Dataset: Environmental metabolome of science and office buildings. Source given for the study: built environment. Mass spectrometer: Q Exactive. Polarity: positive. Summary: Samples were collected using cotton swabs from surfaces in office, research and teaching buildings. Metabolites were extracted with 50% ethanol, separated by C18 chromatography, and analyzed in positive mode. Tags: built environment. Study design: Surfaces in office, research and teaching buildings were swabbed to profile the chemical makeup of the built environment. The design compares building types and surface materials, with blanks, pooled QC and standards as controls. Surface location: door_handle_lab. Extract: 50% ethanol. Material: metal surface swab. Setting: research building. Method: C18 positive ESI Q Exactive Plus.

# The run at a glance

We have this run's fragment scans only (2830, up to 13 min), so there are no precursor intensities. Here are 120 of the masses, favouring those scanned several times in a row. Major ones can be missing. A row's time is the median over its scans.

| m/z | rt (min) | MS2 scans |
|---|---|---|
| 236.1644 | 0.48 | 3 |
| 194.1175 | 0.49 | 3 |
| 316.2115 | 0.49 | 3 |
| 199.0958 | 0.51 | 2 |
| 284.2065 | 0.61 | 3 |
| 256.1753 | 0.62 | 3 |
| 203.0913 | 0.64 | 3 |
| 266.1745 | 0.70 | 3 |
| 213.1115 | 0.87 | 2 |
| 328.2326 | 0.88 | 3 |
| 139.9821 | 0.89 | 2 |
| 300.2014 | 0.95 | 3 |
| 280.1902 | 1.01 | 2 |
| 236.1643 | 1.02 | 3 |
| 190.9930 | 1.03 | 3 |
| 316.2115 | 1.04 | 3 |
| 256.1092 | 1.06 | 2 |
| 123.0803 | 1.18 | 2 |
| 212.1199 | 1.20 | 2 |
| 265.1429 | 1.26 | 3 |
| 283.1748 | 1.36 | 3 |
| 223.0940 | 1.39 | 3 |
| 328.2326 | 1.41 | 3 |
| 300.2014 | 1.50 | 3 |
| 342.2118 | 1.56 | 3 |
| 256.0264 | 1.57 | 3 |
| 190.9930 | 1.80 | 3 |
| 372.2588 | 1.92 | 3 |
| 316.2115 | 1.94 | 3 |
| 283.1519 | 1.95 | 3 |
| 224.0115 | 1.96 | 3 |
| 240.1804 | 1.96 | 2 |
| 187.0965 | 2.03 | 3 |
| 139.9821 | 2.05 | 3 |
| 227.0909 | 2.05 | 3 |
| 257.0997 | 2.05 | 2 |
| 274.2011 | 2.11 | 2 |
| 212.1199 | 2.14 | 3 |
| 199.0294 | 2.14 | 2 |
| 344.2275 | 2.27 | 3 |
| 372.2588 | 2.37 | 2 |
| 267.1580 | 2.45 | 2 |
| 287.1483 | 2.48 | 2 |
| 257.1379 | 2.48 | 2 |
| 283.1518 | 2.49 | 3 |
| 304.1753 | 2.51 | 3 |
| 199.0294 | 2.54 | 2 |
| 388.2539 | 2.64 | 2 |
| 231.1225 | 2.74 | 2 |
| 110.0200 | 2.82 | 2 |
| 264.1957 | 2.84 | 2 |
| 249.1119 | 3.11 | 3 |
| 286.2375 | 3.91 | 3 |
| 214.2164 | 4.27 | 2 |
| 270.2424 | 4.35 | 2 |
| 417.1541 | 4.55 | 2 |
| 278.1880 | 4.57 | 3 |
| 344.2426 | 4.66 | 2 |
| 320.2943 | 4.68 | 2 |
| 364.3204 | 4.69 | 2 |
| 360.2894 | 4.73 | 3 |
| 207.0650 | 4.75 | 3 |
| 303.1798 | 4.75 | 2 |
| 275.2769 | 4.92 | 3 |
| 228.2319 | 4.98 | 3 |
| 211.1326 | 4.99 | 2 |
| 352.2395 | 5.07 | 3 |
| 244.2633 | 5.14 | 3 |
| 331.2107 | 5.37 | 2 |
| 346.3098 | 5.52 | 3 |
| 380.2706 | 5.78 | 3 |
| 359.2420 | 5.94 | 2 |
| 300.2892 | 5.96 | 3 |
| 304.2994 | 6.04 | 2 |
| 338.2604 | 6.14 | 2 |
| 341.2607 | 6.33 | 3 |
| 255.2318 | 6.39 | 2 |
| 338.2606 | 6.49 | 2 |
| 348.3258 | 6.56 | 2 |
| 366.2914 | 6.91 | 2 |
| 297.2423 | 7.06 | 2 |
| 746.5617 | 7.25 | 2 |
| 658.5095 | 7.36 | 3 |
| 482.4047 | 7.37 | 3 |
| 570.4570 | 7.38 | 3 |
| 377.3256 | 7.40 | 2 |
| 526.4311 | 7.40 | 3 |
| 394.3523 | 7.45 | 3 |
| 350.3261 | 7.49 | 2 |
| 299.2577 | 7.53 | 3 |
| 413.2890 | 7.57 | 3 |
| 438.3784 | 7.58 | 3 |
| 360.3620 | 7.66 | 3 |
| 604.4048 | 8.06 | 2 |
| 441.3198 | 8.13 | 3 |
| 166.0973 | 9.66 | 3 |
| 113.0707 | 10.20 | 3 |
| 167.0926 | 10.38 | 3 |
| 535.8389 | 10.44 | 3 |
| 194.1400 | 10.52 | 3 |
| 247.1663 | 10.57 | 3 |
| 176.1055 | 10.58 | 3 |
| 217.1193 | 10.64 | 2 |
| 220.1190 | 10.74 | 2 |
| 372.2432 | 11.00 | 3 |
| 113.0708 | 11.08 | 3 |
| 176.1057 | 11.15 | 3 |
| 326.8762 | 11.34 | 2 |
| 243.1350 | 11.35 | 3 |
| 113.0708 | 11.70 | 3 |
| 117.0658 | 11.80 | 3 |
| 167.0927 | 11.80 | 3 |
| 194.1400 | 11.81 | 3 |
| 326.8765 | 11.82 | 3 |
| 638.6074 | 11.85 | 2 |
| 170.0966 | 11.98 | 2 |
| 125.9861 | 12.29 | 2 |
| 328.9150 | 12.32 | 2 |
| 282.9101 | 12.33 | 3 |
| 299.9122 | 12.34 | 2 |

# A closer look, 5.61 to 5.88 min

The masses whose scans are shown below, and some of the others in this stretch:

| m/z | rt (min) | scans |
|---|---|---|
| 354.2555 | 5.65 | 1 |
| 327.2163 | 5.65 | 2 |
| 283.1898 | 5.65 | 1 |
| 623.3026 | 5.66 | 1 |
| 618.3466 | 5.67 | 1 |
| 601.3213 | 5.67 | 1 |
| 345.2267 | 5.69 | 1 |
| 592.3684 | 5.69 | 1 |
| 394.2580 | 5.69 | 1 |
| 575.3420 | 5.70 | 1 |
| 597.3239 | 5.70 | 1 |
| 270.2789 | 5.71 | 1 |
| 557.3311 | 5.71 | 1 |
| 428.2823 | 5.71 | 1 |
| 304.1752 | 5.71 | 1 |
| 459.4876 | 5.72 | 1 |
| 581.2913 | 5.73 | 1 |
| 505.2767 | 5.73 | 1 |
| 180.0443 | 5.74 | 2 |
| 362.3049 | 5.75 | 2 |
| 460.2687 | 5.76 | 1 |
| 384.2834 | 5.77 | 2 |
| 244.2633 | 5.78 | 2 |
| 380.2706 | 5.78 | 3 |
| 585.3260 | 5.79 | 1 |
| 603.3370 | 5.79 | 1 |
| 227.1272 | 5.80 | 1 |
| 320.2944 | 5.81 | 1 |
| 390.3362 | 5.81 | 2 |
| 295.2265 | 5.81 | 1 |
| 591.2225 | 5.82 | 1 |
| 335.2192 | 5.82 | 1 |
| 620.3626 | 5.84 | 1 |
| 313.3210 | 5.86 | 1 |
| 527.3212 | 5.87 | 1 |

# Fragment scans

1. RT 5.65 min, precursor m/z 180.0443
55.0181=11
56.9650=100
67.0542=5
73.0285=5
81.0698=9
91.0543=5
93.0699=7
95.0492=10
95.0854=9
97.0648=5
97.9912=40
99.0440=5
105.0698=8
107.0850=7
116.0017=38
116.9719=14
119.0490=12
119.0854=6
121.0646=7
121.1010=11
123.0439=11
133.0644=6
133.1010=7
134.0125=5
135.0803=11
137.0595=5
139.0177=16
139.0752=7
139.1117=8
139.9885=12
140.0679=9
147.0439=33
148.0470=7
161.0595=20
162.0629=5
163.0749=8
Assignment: Fragments with one fitting formula: 105.0698 C8H9+, 55.0181 C3H3O+.

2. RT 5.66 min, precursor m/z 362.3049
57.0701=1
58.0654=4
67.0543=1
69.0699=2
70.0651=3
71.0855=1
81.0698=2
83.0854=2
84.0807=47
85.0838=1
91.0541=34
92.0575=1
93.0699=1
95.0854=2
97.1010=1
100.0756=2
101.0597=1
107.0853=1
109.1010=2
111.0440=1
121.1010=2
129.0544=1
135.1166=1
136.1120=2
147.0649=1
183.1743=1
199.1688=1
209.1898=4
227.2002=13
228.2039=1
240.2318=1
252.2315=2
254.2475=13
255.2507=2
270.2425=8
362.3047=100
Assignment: The ion is C23H40NO2+.
Assigned peaks: 58.0654 = C3H8N+; 70.0651 = C4H8N+; 84.0807 = C5H10N+; 91.0541 = C7H7+; 95.0854 = C7H11+; 136.1120 = C9H14N+; 209.1898 = C14H25O+ loss of C9H15NO; 227.2002 = C14H27O2+ loss of C9H13N; 254.2475 = C16H32NO+ loss of C7H8O; 270.2425 = C16H32NO2+ loss of C7H8; 362.3047 = C23H40NO2+ (precursor)

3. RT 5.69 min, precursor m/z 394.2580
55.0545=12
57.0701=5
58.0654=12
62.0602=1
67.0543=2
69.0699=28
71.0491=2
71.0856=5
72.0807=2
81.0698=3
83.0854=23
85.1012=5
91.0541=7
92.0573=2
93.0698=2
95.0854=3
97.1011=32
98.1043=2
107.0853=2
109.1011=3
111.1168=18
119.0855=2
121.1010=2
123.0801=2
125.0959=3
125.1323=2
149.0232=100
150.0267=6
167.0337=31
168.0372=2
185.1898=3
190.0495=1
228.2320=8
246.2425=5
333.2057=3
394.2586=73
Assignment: Tentative formulas, best first: C22H36NO5+ 0.84. Under C22H36NO5+: assigned ions: 246.2425 C14H32NO2+, 228.2320 C14H30NO+, 167.0337 C8H7O4+, 149.0232 C8H5O3+, 111.1168 C8H15+, 97.1011 C7H13+, 91.0541 C7H7+, 85.1012 C6H13+, 83.0854 C6H11+, 71.0856 C5H11+, 69.0699 C5H9+, 57.0701 C4H9+, 55.0545 C4H7+.

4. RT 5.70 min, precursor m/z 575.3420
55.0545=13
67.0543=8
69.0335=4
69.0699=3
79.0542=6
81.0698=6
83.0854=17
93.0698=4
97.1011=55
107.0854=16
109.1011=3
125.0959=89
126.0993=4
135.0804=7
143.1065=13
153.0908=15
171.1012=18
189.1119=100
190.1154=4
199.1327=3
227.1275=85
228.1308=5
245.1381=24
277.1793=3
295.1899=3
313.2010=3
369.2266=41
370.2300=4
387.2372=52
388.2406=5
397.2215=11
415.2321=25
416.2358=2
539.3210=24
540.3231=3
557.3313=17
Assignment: Tentative composition C29H51O11+.
Assigned peaks: 55.0545 = C4H7+; 67.0543 = C5H7+; 69.0335 = C4H5O+; 79.0542 = C6H7+; 81.0698 = C6H9+; 83.0854 = C6H11+; 93.0698 = C7H9+; 97.1011 = C7H13+; 107.0854 = C8H11+; 125.0959 = C8H13O+; 135.0804 = C9H11O+; 143.1065 = C8H15O2+; 153.0908 = C9H13O2+; 171.1012 = C9H15O3+; 189.1119 = C9H17O4+; 227.1275 = C12H19O4+; 245.1381 = C12H21O5+; 369.2266 = C20H33O6+; 387.2372 = C20H35O7+ loss of C9H16O4; 397.2215 = C21H33O7+ loss of C8H18O4; 415.2321 = C21H35O8+ loss of C8H16O3; 539.3210 = C29H47O9+ loss of 2 H2O; 557.3313 = C29H49O10+ loss of H2O

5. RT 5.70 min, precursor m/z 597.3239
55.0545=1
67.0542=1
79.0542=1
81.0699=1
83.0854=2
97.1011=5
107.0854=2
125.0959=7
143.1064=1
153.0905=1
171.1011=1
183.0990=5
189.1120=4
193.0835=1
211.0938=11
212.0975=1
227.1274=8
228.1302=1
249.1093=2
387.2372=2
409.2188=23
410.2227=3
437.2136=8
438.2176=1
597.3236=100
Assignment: Tentative composition C29H50NaO11+.
Assigned peaks: 55.0545 = C4H7+; 83.0854 = C6H11+; 97.1011 = C7H13+; 107.0854 = C8H11+; 125.0959 = C8H13O+; 183.0990 = C8H16NaO3+; 189.1120 = C9H17O4+; 211.0938 = C9H16NaO4+; 227.1274 = C12H19O4+; 249.1093 = C12H18NaO4+; 387.2372 = C20H35O7+; 409.2188 = C20H34NaO7+ loss of C9H16O4; 437.2136 = C21H34NaO8+ loss of C8H16O3; 597.3236 = C29H50NaO11+ (precursor)

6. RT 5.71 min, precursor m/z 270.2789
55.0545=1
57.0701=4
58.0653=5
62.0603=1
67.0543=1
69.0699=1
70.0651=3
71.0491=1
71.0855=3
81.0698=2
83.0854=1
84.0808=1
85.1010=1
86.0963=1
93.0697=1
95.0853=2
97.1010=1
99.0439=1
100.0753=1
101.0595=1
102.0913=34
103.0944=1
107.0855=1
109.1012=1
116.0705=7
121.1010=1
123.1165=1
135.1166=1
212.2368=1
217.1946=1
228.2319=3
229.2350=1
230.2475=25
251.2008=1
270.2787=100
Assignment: The ion is C17H36NO+.
Assigned peaks: 57.0701 = C4H9+; 71.0855 = C5H11+ loss of C12H25NO; 81.0698 = C6H9+; 85.1010 = C6H13+ loss of C11H23NO; 95.0853 = C7H11+; 228.2319 = C14H30NO+ loss of C3H6; 230.2475 = C14H32NO+ loss of C3H4; 270.2787 = C17H36NO+ (precursor)

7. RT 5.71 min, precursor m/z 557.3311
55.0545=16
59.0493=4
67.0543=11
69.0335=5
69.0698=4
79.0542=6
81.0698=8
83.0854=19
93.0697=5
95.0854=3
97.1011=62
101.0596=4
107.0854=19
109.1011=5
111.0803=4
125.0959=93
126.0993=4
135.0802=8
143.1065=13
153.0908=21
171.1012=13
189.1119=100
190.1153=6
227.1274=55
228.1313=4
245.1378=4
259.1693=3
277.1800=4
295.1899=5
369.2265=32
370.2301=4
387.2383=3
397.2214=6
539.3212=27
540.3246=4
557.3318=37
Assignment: Tentative composition C29H49O10+. A better scan would help confirm this.
Assigned peaks: 55.0545 = C4H7+; 67.0543 = C5H7+; 69.0335 = C4H5O+; 69.0698 = C5H9+; 79.0542 = C6H7+; 81.0698 = C6H9+; 83.0854 = C6H11+; 93.0697 = C7H9+; 97.1011 = C7H13+; 107.0854 = C8H11+; 109.1011 = C8H13+; 125.0959 = C8H13O+; 135.0802 = C9H11O+; 143.1065 = C8H15O2+; 153.0908 = C9H13O2+; 171.1012 = C9H15O3+; 189.1119 = C9H17O4+; 227.1274 = C12H19O4+; 277.1800 = C17H25O3+; 295.1899 = C17H27O4+; 369.2265 = C20H33O6+ loss of C9H16O4; 397.2214 = C21H33O7+ loss of C8H16O3; 539.3212 = C29H47O9+ loss of H2O; 557.3318 = C29H49O10+ (precursor)

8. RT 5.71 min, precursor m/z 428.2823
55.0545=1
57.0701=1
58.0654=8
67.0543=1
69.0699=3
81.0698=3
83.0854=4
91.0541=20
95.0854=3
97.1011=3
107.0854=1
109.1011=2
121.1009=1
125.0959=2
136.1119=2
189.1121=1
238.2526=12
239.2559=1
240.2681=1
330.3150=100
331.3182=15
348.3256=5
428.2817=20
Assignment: Tentative formulas, best first: C23H42NO4S+ 0.90. The first would be C23H41NO4S as [M+H]+. Under C23H42NO4S+: peaks explained: 348.3256 C23H42NO+, 330.3150 C23H40N+, 238.2526 C16H32N+, 91.0541 C7H7+, 58.0654 C3H8N+.

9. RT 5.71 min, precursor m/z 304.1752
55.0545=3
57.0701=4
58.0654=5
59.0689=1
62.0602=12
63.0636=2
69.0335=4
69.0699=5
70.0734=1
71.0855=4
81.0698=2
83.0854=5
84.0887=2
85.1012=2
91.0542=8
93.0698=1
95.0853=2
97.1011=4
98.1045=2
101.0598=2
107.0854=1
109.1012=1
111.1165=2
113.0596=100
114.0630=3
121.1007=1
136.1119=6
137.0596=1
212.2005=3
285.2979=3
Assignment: Tentatively C=C(C)C(=O)OCCOCCOCCOC(=O)C(=C)C or a related isomer (C14H22O6, [M+NH4]+). Likely class: Carboxylic acids and derivatives.
Assigned peaks: 57.0701 = C4H9+; 69.0699 = C5H9+; 83.0854 = C6H11+; 91.0542 = C7H7+; 97.1011 = C7H13+; 113.0596 = C6H9O2+ loss of C8H17NO4
Chance of each structure for C14H22O6 [M+NH4]+: 45% C=C(C)C(=O)OCCOCCOCCOC(=O)C(=C)C; 55% other

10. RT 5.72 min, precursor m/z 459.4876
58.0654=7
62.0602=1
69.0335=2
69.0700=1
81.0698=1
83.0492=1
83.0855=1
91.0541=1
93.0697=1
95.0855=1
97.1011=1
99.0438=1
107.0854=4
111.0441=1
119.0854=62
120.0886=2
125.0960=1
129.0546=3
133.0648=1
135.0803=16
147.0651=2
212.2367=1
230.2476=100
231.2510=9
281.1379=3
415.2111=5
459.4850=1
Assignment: Tentative composition C28H63N2O2+.
Assigned peaks: 58.0654 = C3H8N+; 230.2476 = C14H32NO+; 459.4850 = C28H63N2O2+ (precursor)

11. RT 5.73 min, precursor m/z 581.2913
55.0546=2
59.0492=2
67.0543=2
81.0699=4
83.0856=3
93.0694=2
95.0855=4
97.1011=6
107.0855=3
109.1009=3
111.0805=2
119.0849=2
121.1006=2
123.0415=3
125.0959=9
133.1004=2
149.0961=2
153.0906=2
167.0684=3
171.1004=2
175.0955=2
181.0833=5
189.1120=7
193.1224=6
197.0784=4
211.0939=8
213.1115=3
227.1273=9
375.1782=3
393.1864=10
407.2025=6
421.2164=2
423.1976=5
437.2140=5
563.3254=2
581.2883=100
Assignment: Fragments with one fitting formula: 149.0961 C10H13O+, 125.0959 C8H13O+, 121.1006 C9H13+, 111.0805 C7H11O+, 109.1009 C8H13+, 107.0855 C8H11+, 97.1011 C7H13+, 95.0855 C7H11+, 93.0694 C7H9+, 83.0856 C6H11+, 81.0699 C6H9+, 67.0543 C5H7+, 59.0492 C3H7O+, 55.0546 C4H7+.

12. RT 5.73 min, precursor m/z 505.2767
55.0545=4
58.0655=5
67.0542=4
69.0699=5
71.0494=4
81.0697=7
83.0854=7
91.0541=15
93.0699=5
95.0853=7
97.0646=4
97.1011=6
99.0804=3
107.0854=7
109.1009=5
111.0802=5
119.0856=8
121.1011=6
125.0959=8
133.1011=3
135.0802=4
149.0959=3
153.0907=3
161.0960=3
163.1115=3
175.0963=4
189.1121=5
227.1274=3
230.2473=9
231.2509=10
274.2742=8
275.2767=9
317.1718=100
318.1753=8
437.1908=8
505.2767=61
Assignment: Likely formula C26H42O8 ([M+Na]+, ion C26H42NaO8+).
Assigned peaks: 69.0699 = C5H9+; 71.0494 = C4H7O+; 81.0697 = C6H9+; 83.0854 = C6H11+; 91.0541 = C7H7+; 93.0699 = C7H9+; 95.0853 = C7H11+; 97.0646 = C6H9O+; 97.1011 = C7H13+; 107.0854 = C8H11+; 109.1009 = C8H13+; 111.0802 = C7H11O+; 119.0856 = C9H11+; 121.1011 = C9H13+; 125.0959 = C8H13O+; 175.0963 = C8H15O4+; 189.1121 = C9H17O4+; 317.1718 = C17H26NaO4+ loss of C9H16O4; 505.2767 = C26H42NaO8+ (precursor)

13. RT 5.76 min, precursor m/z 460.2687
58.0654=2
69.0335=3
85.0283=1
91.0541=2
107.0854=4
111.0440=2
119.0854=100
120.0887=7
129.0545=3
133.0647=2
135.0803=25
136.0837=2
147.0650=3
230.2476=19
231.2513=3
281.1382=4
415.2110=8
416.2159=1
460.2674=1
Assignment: Tentative composition C25H35N5NaO2+. A better scan would help confirm this.
Assigned peaks: 107.0854 = C8H11+; 119.0854 = C9H11+; 135.0803 = C9H11O+; 415.2110 = C23H28N4NaO2+ loss of C2H7N; 460.2674 = C25H35N5NaO2+ (precursor)

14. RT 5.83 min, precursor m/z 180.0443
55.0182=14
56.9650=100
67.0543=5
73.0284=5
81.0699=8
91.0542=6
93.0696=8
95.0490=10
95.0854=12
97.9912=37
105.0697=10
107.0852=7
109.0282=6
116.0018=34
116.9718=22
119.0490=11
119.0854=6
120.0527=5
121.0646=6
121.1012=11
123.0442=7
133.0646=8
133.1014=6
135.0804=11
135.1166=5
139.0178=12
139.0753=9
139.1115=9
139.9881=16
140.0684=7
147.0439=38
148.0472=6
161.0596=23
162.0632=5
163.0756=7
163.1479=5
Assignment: Fragments with one fitting formula: 105.0697 C8H9+, 73.0284 C3H5O2+, 55.0182 C3H3O+.

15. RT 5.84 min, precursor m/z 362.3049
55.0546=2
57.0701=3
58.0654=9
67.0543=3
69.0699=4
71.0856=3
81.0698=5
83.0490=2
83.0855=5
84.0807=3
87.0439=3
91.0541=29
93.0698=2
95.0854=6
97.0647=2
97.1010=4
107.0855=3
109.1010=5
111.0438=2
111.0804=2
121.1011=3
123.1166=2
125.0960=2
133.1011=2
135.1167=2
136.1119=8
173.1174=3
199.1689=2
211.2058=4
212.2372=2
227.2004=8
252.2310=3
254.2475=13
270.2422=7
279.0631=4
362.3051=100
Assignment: Tentative composition C23H40NO2+.
Assigned peaks: 55.0546 = C4H7+; 57.0701 = C4H9+; 58.0654 = C3H8N+; 67.0543 = C5H7+; 69.0699 = C5H9+; 71.0856 = C5H11+; 81.0698 = C6H9+; 83.0490 = C5H7O+; 83.0855 = C6H11+; 84.0807 = C5H10N+; 87.0439 = C4H7O2+; 91.0541 = C7H7+; 93.0698 = C7H9+; 95.0854 = C7H11+; 97.0647 = C6H9O+; 97.1010 = C7H13+; 107.0855 = C8H11+; 109.1010 = C8H13+; 111.0438 = C6H7O2+; 111.0804 = C7H11O+; 121.1011 = C9H13+; 123.1166 = C9H15+; 125.0960 = C8H13O+; 133.1011 = C10H13+; 135.1167 = C10H15+; 136.1119 = C9H14N+; 199.1689 = C12H23O2+ loss of C11H17N; 211.2058 = C14H27O+ loss of C9H13NO; 212.2372 = C14H30N+ loss of C9H10O2; 227.2004 = C14H27O2+ loss of C9H13N; 252.2310 = C16H30NO+ loss of C7H10O; 254.2475 = C16H32NO+ loss of C7H8O; 270.2422 = C16H32NO2+ loss of C7H8; 362.3051 = C23H40NO2+ (precursor)

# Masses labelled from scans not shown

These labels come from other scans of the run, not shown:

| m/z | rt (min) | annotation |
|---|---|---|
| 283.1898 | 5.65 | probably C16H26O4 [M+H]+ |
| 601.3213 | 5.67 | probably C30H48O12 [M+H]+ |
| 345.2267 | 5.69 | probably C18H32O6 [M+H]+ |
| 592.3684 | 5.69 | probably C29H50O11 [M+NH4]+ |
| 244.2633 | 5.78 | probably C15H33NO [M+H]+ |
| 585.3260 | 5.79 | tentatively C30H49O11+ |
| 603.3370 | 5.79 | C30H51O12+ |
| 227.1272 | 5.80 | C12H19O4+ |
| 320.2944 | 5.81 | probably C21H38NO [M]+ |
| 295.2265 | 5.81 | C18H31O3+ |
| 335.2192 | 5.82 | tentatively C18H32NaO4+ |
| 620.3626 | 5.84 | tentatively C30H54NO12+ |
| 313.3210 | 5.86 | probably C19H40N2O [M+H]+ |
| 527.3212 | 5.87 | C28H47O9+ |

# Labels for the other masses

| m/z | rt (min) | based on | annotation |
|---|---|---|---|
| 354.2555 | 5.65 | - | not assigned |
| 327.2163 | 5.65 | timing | probably [M+H-H2O]+ of the molecule that gives 345.2267 (C18H32O6) |
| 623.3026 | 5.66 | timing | probably [M+Na]+ of the molecule that gives 601.3213 (C30H48O12) |
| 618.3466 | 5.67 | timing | probably [M+NH4]+ of the molecule that gives 601.3213 (C30H48O12) |
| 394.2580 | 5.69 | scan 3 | not assigned |
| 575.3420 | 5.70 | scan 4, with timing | probably [M+H]+ of the molecule that gives 592.3684 (C29H50O11) |
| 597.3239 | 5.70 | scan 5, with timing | probably [M+Na]+ of the molecule that gives 592.3684 (C29H50O11) |
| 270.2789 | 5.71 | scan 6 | C17H36NO+ |
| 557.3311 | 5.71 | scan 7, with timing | probably [M+H-H2O]+ of the molecule that gives 592.3684 (C29H50O11) |
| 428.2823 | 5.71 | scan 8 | not assigned |
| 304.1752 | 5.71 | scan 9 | tentatively C=C(C)C(=O)OCCOCCOCCOC(=O)C(=C)C or an isomer, C14H22O6 [M+NH4]+, usually a lab contaminant |
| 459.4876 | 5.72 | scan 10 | tentatively C28H63N2O2+ |
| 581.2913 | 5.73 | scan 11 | not assigned |
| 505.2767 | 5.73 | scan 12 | probably C26H42O8 [M+Na]+ |
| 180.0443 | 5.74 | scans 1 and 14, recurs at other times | not assigned (perhaps background, or a peak's tail) |
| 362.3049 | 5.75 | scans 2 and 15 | C23H40NO2+ |
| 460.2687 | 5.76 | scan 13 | tentatively C25H35N5NaO2+ |
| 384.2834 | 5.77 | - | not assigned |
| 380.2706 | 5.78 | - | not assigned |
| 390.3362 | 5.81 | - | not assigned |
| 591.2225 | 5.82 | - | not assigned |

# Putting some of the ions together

- At 5.67 min, 3 masses probably come from one molecule, C30H48O12: 601.3213 [M+H]+, 623.3026 [M+Na]+ and 618.3466 [M+NH4]+.
- At 5.69 min, 2 masses probably come from one molecule, C18H32O6: 345.2267 [M+H]+ and 327.2163 [M+H-H2O]+.
- At 5.69 min, 4 masses probably come from one molecule, C29H50O11: 592.3684 [M+NH4]+, 575.3420 [M+H]+, 597.3239 [M+Na]+ and 557.3311 [M+H-H2O]+.